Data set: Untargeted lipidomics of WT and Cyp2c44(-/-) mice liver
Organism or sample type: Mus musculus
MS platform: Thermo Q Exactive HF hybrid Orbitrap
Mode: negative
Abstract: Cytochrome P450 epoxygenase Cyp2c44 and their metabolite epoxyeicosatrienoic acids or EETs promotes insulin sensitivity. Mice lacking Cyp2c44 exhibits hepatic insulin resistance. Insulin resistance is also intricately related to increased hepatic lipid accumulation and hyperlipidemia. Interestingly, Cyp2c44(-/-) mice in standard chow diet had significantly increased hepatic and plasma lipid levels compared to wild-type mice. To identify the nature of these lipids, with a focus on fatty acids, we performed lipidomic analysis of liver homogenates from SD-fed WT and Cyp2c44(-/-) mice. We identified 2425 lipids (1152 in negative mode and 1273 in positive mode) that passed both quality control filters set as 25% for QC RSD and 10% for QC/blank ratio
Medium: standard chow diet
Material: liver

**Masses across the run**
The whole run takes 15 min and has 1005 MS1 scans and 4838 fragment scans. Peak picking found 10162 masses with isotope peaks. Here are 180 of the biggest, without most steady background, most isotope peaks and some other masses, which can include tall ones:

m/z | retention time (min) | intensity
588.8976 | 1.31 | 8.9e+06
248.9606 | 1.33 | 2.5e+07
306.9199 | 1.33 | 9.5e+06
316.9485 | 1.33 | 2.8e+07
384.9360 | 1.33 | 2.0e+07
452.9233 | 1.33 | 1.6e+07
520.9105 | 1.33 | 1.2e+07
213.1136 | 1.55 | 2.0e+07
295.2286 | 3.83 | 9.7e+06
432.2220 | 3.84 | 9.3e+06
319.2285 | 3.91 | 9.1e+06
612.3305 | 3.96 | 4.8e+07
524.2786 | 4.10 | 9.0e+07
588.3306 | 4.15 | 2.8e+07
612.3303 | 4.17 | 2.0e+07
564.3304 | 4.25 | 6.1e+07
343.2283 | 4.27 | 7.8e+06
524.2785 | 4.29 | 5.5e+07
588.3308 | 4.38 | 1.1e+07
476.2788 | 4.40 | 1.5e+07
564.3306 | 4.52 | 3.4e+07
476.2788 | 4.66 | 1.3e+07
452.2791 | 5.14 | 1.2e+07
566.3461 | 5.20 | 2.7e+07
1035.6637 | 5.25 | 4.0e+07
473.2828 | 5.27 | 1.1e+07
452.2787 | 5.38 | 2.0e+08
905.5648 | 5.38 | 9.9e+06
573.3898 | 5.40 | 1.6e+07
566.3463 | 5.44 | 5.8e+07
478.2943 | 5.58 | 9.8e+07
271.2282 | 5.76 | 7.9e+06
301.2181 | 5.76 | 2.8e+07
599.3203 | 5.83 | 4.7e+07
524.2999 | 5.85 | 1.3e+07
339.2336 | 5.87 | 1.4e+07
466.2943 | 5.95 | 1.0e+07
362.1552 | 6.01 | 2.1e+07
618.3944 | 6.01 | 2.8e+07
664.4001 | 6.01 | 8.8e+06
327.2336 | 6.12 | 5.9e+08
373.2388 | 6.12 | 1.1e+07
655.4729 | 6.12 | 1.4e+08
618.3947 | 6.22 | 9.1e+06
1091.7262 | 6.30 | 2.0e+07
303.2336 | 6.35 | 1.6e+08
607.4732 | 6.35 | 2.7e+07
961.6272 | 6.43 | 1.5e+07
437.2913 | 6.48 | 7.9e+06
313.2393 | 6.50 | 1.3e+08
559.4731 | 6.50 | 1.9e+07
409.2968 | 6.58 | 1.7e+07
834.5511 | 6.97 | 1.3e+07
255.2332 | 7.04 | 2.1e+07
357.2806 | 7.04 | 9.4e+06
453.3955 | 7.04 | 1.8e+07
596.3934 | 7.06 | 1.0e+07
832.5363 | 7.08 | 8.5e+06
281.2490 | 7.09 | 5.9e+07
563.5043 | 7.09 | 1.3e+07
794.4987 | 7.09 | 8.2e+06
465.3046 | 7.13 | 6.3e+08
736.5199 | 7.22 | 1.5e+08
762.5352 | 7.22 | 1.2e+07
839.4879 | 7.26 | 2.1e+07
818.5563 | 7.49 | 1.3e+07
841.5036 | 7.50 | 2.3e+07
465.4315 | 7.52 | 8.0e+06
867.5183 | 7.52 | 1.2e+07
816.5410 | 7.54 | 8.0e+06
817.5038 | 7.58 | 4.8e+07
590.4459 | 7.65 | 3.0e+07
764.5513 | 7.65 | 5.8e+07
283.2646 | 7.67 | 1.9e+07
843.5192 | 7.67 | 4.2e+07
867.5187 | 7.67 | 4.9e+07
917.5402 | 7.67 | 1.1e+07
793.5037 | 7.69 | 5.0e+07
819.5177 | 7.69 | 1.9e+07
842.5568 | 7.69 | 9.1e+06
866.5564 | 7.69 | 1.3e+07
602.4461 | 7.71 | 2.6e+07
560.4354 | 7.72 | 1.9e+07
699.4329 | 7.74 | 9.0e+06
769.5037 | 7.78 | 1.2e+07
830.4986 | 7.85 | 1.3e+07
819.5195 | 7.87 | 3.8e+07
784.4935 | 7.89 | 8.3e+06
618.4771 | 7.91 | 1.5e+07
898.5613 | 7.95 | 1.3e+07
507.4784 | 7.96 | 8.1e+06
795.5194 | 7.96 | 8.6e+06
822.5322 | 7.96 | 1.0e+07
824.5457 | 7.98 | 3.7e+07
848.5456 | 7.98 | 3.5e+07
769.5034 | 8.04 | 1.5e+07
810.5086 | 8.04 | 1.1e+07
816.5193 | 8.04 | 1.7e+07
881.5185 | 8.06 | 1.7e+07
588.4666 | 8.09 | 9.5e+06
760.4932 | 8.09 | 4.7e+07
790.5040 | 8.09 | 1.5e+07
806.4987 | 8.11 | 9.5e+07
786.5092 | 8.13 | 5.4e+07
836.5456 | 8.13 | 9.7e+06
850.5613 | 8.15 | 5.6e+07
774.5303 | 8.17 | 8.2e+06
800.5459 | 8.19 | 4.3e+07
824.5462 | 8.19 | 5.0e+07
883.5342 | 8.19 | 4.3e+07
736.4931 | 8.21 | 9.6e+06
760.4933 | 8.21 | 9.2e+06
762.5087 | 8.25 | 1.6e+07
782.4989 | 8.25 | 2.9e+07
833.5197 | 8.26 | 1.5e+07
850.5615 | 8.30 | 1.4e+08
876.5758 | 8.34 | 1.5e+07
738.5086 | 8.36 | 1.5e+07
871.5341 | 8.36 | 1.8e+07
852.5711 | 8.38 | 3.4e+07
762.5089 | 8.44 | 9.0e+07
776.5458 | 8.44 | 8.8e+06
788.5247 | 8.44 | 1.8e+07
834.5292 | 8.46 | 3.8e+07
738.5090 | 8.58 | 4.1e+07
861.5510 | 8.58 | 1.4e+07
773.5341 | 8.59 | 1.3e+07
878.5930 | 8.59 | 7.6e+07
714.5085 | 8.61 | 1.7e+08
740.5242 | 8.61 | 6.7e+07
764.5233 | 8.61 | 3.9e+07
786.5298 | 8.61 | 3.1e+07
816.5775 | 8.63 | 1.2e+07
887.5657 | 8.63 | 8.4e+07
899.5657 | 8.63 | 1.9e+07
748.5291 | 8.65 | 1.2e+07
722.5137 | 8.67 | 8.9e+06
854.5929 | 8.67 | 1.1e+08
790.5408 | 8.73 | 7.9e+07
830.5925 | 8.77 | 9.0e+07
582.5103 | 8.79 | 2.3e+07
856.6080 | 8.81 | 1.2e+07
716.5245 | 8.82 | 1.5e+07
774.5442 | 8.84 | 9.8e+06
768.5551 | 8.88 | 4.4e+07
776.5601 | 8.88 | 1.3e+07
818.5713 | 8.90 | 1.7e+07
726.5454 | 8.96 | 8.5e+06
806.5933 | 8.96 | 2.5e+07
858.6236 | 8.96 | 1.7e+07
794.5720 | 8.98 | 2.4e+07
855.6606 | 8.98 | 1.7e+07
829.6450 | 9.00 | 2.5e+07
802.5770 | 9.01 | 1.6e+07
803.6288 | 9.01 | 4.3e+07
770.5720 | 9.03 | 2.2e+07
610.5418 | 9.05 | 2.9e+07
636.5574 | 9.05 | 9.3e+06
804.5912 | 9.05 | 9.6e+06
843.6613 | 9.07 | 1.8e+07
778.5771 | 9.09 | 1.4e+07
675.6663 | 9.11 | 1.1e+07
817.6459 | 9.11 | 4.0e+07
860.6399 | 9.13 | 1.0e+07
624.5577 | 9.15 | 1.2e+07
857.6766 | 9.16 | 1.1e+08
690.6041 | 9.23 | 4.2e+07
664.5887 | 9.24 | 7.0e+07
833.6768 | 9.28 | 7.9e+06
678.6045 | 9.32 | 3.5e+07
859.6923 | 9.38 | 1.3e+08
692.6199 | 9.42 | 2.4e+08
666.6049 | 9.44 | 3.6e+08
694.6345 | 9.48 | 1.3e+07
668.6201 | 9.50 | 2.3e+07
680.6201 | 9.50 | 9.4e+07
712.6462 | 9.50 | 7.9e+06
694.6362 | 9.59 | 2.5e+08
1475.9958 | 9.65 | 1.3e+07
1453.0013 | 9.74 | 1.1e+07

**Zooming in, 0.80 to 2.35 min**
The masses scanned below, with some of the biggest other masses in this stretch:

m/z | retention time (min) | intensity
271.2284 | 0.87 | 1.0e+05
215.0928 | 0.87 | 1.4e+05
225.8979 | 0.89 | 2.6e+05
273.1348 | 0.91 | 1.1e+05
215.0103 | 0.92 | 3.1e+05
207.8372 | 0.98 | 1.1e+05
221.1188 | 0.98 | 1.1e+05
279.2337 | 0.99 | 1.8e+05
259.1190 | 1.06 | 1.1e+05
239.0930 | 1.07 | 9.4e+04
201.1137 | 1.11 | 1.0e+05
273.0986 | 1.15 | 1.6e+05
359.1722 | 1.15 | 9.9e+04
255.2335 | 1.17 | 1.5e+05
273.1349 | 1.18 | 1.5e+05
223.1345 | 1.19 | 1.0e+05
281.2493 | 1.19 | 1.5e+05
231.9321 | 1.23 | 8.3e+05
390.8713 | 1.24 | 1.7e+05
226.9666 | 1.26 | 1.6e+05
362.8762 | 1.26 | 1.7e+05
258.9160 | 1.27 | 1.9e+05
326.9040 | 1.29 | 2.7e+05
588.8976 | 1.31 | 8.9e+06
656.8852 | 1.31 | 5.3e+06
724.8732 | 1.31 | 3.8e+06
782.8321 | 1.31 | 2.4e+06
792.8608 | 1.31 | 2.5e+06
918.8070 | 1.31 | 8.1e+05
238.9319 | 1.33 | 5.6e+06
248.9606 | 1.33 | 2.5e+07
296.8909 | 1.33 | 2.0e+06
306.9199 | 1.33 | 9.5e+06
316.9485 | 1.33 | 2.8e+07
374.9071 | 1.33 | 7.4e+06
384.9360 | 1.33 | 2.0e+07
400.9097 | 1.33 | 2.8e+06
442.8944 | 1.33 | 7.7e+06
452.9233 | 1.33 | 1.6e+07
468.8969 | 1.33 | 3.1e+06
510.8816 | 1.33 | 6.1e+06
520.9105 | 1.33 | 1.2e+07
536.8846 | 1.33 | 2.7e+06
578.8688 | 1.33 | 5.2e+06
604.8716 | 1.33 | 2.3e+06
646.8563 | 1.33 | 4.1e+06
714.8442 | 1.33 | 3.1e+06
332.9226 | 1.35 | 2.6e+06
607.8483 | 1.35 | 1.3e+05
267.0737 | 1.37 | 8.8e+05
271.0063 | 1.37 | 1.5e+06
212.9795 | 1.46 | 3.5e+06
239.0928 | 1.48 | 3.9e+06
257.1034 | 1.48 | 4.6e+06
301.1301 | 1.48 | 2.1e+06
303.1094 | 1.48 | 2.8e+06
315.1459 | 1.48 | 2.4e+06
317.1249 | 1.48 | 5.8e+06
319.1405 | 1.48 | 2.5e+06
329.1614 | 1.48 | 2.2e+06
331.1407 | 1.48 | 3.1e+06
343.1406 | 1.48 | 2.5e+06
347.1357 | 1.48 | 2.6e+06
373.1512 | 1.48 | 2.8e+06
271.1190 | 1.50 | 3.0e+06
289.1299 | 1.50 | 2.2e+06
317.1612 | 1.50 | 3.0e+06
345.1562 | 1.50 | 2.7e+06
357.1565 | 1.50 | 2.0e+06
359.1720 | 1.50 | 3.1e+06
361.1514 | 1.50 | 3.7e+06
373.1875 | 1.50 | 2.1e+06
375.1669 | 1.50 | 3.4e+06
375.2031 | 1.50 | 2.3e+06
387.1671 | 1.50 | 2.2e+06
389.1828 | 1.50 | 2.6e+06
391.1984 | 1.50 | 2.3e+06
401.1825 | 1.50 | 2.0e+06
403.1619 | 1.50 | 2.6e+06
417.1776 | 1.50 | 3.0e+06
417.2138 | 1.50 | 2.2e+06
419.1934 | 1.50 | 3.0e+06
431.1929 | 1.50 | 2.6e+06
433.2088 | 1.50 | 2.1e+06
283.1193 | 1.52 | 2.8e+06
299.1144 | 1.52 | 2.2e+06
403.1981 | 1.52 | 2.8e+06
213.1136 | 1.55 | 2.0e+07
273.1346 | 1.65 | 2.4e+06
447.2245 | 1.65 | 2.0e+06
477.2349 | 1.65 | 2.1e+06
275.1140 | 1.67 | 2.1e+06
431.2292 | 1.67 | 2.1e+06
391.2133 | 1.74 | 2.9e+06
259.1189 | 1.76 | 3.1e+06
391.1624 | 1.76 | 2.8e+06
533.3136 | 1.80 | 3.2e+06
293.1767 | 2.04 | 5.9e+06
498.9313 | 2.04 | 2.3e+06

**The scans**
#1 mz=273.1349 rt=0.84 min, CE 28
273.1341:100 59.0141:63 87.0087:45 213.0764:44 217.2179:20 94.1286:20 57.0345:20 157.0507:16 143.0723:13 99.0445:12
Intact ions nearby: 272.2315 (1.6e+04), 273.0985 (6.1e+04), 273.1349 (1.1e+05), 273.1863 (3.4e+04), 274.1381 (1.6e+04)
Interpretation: The ion is C13H21O6-.
Assigned peaks:
- 57.0345 C3H5O-
- 59.0141 C2H3O2-
- 87.0087 C3H3O3-
- 99.0445 C5H7O2-
- 143.0723 C7H11O3-
- 157.0507 C7H9O4-
- 213.0764 C10H13O5- (C3H8O lost)
- 273.1341 C13H21O6- precursor

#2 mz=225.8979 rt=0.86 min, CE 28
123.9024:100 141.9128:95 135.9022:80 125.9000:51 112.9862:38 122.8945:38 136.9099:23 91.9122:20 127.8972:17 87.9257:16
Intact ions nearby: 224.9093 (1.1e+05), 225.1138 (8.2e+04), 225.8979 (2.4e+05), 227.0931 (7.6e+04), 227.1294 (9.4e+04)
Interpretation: Likely inorganic or metal-containing ion.

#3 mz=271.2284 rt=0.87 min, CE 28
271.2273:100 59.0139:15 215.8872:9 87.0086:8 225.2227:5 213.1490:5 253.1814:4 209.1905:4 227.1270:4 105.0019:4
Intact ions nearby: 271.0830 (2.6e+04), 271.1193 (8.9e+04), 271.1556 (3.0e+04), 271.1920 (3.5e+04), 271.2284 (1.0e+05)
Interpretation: The ion is C16H31O3-.
Assigned peaks:
- 59.0139 C2H3O2-
- 87.0086 C3H3O3-
- 209.1905 C14H25O- (C2H6O2 lost)
- 213.1490 C12H21O3- (C4H10 lost)
- 225.2227 C15H29O- (CH2O2 lost)
- 271.2273 C16H31O3- precursor

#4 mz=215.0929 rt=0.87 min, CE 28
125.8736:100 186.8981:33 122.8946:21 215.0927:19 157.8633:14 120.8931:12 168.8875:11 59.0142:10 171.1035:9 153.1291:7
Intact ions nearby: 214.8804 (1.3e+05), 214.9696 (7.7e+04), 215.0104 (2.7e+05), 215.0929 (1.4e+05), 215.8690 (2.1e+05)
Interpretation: Tentative composition C10H15O5-. This spectrum alone may not be enough to confirm it. The spectrum may be mixed.

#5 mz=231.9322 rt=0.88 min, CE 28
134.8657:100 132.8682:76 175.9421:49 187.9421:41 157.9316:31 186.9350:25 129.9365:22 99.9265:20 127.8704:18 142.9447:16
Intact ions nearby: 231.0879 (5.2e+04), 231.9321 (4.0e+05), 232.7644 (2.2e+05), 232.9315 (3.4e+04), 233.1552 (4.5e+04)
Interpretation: Likely inorganic or metal-containing ion.

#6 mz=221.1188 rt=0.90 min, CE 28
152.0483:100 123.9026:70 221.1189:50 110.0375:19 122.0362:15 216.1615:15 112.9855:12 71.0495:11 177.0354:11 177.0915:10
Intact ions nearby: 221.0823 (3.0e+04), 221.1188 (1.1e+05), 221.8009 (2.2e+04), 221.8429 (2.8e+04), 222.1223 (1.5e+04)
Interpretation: The ion is C13H17O3-.
Assigned peaks:
- 71.0495 C4H7O-
- 110.0375 C6H6O2-•
- 152.0483 C8H8O3-•
- 177.0915 C11H13O2- (C2H4O lost)
- 221.1189 C13H17O3- precursor

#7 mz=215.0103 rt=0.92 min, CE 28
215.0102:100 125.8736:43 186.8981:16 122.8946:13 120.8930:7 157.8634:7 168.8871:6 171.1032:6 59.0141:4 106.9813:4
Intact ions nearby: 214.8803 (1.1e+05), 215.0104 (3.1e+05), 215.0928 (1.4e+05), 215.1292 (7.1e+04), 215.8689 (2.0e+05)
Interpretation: Fragments with one fitting formula: 59.0141 C2H3O2-. The spectrum may be mixed.

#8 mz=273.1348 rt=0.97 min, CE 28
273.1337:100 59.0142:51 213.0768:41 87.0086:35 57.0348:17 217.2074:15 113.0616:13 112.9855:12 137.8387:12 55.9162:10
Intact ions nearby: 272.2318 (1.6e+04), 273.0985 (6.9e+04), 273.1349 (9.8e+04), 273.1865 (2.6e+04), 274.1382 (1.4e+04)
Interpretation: The ion is C13H21O6-.
Assigned peaks:
- 57.0348 C3H5O-
- 59.0142 C2H3O2-
- 87.0086 C3H3O3-
- 113.0616 C6H9O2-
- 213.0768 C10H13O5- (C3H8O lost)
- 273.1337 C13H21O6- precursor

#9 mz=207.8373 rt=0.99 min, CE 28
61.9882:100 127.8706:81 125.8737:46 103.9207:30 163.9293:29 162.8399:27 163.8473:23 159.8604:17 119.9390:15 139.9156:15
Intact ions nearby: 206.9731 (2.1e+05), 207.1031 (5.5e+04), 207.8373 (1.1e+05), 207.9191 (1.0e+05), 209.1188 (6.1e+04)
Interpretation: Likely inorganic or metal-containing ion. The spectrum may be mixed.

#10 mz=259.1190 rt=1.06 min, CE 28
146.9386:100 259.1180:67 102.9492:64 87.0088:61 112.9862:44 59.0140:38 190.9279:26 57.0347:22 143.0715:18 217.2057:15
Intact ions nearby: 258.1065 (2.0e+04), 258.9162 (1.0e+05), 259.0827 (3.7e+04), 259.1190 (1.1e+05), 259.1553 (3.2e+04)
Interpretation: Tentative composition C12H19O6-. This spectrum alone may not be enough to confirm it. The spectrum may be mixed.

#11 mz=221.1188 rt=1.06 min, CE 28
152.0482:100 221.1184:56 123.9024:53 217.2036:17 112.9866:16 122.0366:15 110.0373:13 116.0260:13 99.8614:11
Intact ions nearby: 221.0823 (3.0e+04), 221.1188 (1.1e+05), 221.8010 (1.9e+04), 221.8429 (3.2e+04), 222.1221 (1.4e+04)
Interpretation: The ion is C13H17O3-.
Assigned peaks:
- 110.0373 C6H6O2-•
- 122.0366 C7H6O2-•
- 152.0482 C8H8O3-•
- 221.1184 C13H17O3- precursor

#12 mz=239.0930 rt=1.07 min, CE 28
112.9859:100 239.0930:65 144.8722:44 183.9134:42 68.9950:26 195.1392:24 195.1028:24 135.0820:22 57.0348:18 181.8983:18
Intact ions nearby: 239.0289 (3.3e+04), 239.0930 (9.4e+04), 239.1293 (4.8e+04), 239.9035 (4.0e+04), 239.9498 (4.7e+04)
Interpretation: The ion is C12H15O5-. Another ion of the same compound would help confirm this. Some main peaks are unassigned, so the spectrum may be mixed. The spectrum may be mixed.

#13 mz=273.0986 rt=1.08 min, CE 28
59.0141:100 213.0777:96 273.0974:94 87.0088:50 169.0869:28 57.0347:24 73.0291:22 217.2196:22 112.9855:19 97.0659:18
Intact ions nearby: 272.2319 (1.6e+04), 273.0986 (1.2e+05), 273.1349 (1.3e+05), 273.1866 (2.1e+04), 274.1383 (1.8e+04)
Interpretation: The ion is C12H17O7-.
Assigned peaks:
- 57.0347 C3H5O-
- 59.0141 C2H3O2-
- 73.0291 C3H5O2-
- 87.0088 C3H3O3-
- 97.0659 C6H9O-
- 169.0869 C9H13O3-
- 213.0777 C10H13O5- (C2H4O2 lost)
- 273.0974 C12H17O7- precursor

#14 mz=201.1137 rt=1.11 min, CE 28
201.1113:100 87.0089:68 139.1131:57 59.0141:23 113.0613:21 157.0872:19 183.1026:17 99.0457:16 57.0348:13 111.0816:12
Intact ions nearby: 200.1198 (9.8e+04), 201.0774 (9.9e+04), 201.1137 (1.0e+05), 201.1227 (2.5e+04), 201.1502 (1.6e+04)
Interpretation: Formula candidates: C10H17O4-, score 0.97. Assuming C10H17O4-: peaks explained: 183.1026 C10H15O3-, 157.0872 C8H13O3-, 139.1131 C9H15O-, 113.0613 C6H9O2-, 111.0816 C7H11O-, 99.0457 C5H7O2-, 87.0089 C3H3O3-, 59.0141 C2H3O2-, 57.0348 C3H5O-. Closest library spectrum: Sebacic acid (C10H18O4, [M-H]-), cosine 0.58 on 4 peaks; too weak to name it. The spectrum may be mixed.

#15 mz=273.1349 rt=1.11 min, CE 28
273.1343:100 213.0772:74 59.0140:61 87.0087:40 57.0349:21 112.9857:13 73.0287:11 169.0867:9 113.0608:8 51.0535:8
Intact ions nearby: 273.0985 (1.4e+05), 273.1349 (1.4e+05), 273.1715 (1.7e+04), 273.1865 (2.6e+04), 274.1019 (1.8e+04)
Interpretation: The ion is C13H21O6-.
Assigned peaks:
- 57.0349 C3H5O-
- 59.0140 C2H3O2-
- 73.0287 C3H5O2-
- 87.0087 C3H3O3-
- 113.0608 C6H9O2-
- 169.0867 C9H13O3-
- 213.0772 C10H13O5- (C3H8O lost)
- 273.1343 C13H21O6- precursor

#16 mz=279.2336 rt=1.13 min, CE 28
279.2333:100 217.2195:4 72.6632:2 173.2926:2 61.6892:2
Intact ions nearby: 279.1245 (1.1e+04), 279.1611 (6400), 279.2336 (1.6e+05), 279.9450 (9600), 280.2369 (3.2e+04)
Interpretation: Tentative composition C18H31O2-. Another ion of the same compound would help confirm this.

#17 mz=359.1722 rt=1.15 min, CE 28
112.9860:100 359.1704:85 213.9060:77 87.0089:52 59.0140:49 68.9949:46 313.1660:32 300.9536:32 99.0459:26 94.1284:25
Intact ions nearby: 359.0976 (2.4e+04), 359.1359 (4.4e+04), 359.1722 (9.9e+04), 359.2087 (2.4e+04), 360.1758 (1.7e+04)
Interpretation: Losses from the precursor: CH2O2 to 313.1660. Fragments with one fitting formula: 99.0459 C5H7O2-, 87.0089 C3H3O3-, 59.0140 C2H3O2-. The spectrum may be mixed.

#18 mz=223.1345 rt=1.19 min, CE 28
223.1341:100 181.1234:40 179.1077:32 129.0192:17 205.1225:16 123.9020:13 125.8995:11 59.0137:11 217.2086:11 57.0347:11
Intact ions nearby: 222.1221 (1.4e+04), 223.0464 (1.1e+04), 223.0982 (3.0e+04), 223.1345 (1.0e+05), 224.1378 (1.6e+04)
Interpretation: The ion is C13H19O3-.
Assigned peaks:
- 57.0347 C3H5O-
- 59.0137 C2H3O2-
- 179.1077 C11H15O2- (C2H4O lost)
- 181.1234 C11H17O2- (C2H2O lost)
- 223.1341 C13H19O3- precursor

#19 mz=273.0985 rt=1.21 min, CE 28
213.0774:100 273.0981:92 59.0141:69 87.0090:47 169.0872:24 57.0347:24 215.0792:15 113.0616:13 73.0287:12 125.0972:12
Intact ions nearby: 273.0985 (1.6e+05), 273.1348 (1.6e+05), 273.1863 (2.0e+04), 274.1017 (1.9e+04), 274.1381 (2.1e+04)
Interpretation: The ion is C12H17O7-.
Assigned peaks:
- 57.0347 C3H5O-
- 59.0141 C2H3O2-
- 73.0287 C3H5O2-
- 87.0090 C3H3O3-
- 113.0616 C6H9O2-
- 125.0972 C8H13O-
- 169.0872 C9H13O3-
- 213.0774 C10H13O5- (C2H4O2 lost)
- 273.0981 C12H17O7- precursor

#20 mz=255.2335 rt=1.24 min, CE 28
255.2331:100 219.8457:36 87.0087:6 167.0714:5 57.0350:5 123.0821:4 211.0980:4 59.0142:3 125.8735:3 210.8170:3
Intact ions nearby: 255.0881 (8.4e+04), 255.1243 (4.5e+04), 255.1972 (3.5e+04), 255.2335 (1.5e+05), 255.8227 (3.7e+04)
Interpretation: The ion is C16H31O2-. The spectrum may be mixed.

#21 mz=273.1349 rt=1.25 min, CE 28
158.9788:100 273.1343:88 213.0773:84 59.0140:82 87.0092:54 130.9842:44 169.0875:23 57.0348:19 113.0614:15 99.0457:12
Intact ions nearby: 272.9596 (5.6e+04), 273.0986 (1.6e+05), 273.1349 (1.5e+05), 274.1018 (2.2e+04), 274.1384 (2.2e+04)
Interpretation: Tentative composition C13H21O6-. The spectrum may be mixed.
Assigned peaks:
- 57.0348 C3H5O-
- 59.0140 C2H3O2-
- 87.0092 C3H3O3-
- 99.0457 C5H7O2-
- 113.0614 C6H9O2-
- 169.0875 C9H13O3-
- 213.0773 C10H13O5- (C3H8O lost)
- 273.1343 C13H21O6- precursor

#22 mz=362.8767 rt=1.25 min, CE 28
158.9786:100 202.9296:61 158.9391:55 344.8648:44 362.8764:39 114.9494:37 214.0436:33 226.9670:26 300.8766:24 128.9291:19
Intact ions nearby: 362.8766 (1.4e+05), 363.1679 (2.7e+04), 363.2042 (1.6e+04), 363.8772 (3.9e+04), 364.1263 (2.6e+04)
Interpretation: Likely inorganic or metal-containing ion.

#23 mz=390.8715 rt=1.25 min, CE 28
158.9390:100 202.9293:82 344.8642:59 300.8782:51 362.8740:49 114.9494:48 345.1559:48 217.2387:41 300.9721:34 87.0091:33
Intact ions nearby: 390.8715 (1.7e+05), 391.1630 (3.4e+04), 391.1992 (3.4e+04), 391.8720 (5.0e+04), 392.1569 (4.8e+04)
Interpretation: Likely inorganic or metal-containing ion.

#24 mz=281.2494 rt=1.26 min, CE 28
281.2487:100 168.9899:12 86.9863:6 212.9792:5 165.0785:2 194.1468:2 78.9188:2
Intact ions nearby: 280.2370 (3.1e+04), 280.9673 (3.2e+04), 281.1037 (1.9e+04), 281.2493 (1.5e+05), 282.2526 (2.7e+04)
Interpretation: Tentative composition C18H33O2-.

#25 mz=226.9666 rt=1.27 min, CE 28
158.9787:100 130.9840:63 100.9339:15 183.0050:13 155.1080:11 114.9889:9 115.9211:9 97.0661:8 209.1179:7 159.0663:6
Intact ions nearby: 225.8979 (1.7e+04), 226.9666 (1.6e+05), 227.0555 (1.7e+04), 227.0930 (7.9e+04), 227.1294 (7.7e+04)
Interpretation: Unknown. The spectrum may be mixed.

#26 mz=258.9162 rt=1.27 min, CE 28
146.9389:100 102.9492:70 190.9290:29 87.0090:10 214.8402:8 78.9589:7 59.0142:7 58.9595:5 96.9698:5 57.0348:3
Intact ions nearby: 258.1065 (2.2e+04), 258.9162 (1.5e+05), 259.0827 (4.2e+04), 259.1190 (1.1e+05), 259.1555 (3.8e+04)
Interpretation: Likely inorganic or metal-containing ion. The spectrum may be mixed.

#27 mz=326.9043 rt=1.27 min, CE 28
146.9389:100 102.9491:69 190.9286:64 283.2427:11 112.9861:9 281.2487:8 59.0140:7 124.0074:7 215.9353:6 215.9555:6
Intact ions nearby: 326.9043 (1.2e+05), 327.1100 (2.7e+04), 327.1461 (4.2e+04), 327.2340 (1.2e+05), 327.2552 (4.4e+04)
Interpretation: Likely inorganic or metal-containing ion. The spectrum may be mixed.

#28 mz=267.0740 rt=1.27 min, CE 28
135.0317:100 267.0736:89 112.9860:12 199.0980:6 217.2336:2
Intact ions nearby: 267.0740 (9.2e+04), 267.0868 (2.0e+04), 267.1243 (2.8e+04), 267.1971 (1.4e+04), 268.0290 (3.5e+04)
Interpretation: The ion is C10H11N4O5-.
Assigned peaks:
- 135.0317 C5H3N4O-
- 267.0736 C10H11N4O5- precursor

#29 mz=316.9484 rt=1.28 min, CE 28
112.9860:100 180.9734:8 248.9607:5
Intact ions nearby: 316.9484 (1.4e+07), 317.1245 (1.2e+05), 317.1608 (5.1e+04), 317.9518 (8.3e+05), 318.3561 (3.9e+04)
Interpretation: Reads as salt cluster ion (C5HO6F6Na2-).

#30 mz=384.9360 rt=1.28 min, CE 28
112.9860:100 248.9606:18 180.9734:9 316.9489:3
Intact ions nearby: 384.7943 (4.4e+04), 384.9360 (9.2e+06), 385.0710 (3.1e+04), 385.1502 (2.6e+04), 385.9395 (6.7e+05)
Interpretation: Reads as salt cluster ion (C6O6F9Na2-).

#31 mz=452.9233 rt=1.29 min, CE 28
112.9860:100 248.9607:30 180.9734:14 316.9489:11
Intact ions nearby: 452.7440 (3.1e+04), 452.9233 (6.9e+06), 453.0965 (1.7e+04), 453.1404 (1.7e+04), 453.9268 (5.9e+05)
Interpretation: Likely inorganic or metal-containing ion.

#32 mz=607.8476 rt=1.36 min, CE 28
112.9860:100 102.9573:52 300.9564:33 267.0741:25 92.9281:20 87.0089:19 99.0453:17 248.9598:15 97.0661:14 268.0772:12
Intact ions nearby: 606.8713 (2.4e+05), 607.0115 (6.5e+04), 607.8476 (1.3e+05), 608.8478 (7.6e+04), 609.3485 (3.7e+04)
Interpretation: Fragments with one fitting formula: 99.0453 C5H7O2-, 97.0661 C6H9O-, 87.0089 C3H3O3-.

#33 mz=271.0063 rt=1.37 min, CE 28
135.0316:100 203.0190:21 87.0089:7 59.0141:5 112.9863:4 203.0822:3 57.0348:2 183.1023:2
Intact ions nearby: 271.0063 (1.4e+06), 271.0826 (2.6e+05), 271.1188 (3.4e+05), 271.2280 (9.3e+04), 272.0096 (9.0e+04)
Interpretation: Fragments with one fitting formula: 87.0089 C3H3O3-. Formula candidates: C6H11N2O6S2-, score 0.12.

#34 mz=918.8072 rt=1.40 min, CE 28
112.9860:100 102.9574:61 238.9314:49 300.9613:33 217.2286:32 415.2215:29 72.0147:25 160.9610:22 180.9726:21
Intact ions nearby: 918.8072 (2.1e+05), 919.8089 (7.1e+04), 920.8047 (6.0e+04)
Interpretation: Reads as salt cluster ion (C13H13O26ClNa13-). A better scan would help confirm this.

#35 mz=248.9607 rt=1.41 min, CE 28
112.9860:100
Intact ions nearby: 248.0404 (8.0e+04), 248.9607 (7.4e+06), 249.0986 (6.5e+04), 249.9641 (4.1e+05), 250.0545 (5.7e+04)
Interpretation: Likely inorganic or metal-containing ion.

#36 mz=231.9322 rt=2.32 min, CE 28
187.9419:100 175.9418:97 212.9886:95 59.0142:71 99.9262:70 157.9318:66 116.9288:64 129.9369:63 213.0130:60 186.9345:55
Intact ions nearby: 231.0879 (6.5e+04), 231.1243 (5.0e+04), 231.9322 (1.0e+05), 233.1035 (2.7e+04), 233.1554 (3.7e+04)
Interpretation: Likely inorganic or metal-containing ion.

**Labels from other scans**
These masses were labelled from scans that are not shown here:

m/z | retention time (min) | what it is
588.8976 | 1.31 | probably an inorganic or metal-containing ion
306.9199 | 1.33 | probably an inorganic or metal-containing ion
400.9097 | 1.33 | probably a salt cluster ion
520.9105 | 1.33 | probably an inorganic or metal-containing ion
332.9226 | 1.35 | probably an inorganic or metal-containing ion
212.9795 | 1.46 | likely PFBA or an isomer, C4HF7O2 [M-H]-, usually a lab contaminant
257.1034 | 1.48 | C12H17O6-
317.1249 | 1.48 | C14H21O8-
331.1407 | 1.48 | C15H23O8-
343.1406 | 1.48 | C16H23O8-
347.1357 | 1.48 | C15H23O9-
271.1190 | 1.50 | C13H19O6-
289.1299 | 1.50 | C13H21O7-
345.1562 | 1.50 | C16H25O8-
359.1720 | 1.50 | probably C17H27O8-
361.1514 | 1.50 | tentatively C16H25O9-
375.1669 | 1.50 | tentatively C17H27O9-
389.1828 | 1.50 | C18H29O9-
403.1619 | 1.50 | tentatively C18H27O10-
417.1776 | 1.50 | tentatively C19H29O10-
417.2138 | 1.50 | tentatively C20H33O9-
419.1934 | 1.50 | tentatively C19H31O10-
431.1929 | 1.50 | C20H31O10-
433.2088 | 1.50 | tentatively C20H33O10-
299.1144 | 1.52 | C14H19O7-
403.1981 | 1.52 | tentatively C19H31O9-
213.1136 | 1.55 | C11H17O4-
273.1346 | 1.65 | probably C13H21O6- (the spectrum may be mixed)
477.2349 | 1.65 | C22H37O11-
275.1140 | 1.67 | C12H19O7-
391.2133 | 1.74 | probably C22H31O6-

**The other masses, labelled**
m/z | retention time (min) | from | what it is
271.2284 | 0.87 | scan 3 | C16H31O3-
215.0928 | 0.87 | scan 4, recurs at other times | tentatively C10H15O5- (the spectrum may be mixed) (perhaps background, or a peak's tail)
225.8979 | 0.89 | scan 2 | probably an inorganic or metal-containing ion
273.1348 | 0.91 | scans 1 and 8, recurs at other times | C13H21O6- (perhaps background, or a peak's tail)
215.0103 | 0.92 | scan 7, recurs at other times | unlabelled (perhaps background, or a peak's tail)
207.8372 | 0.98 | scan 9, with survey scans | probably an isotope peak of 205.8402
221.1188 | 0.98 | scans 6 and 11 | C13H17O3-
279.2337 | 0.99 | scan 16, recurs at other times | tentatively C18H31O2- (perhaps background, or a peak's tail)
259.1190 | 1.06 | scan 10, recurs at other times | tentatively C12H19O6- (the spectrum may be mixed) (perhaps background, or a peak's tail)
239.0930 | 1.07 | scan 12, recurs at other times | probably C12H15O5- (the spectrum may be mixed) (perhaps background, or a peak's tail)
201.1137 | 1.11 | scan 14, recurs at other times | unlabelled (perhaps background, or a peak's tail)
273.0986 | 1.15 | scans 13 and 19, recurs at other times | C12H17O7- (perhaps background, or a peak's tail)
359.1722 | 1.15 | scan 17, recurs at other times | unlabelled (perhaps background, or a peak's tail)
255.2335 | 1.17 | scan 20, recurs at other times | probably C16H31O2- (the spectrum may be mixed) (perhaps background, or a peak's tail)
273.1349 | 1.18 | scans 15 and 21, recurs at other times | C13H21O6- (perhaps background, or a peak's tail)
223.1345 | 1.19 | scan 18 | C13H19O3-
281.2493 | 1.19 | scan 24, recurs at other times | tentatively C18H33O2- (perhaps background, or a peak's tail)
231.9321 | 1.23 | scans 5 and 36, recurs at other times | probably an inorganic or metal-containing ion (perhaps background, or a peak's tail)
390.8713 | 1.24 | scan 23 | probably an inorganic or metal-containing ion
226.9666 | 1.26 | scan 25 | unlabelled
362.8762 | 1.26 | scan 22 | probably an inorganic or metal-containing ion
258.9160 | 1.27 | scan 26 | probably an inorganic or metal-containing ion
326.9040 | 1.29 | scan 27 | probably an inorganic or metal-containing ion
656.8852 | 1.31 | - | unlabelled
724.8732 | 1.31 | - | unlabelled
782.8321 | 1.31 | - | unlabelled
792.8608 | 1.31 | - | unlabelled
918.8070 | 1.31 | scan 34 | probably a salt cluster ion
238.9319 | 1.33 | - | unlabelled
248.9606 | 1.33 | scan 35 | probably an inorganic or metal-containing ion
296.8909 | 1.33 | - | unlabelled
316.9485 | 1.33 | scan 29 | probably a salt cluster ion
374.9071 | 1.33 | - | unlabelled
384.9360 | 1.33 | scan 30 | probably a salt cluster ion
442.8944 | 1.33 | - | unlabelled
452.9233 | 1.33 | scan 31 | probably an inorganic or metal-containing ion
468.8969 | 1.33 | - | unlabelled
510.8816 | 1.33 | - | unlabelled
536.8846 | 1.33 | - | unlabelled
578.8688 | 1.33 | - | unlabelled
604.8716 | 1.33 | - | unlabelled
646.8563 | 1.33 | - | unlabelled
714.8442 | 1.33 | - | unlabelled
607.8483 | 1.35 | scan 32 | unlabelled
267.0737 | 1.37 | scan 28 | C10H11N4O5-
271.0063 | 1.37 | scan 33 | unlabelled
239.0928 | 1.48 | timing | probably [M-H-H2O]- of the molecule that gives 257.1034 (C12H18O6)
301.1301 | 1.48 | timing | probably [M-H]- of the molecule that gives 347.1357 (C14H22O7)
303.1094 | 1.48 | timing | probably [M+HCOO]- of the molecule that gives 257.1034 (C12H18O6)
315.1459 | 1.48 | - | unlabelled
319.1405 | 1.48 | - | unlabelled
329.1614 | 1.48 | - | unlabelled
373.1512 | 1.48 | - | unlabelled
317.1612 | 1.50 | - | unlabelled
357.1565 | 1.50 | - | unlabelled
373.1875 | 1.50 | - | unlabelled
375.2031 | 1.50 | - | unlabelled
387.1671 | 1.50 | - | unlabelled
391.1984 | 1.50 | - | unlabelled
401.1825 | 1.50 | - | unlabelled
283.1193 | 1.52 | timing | probably [M-H-H2O]- of the molecule that gives 347.1357 (C14H22O7)
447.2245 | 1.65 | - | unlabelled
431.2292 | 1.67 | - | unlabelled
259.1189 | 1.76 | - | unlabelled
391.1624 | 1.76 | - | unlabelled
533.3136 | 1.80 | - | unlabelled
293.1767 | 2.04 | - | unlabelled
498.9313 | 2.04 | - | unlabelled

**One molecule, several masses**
- At 1.48 min, 3 masses probably come from one molecule, C12H18O6: 257.1034 [M-H]-, 303.1094 [M+HCOO]- and 239.0928 [M-H-H2O]-.
- At 1.48 min, 3 masses probably come from one molecule, C14H22O7: 347.1357 [M+HCOO]-, 301.1301 [M-H]- and 283.1193 [M-H-H2O]-.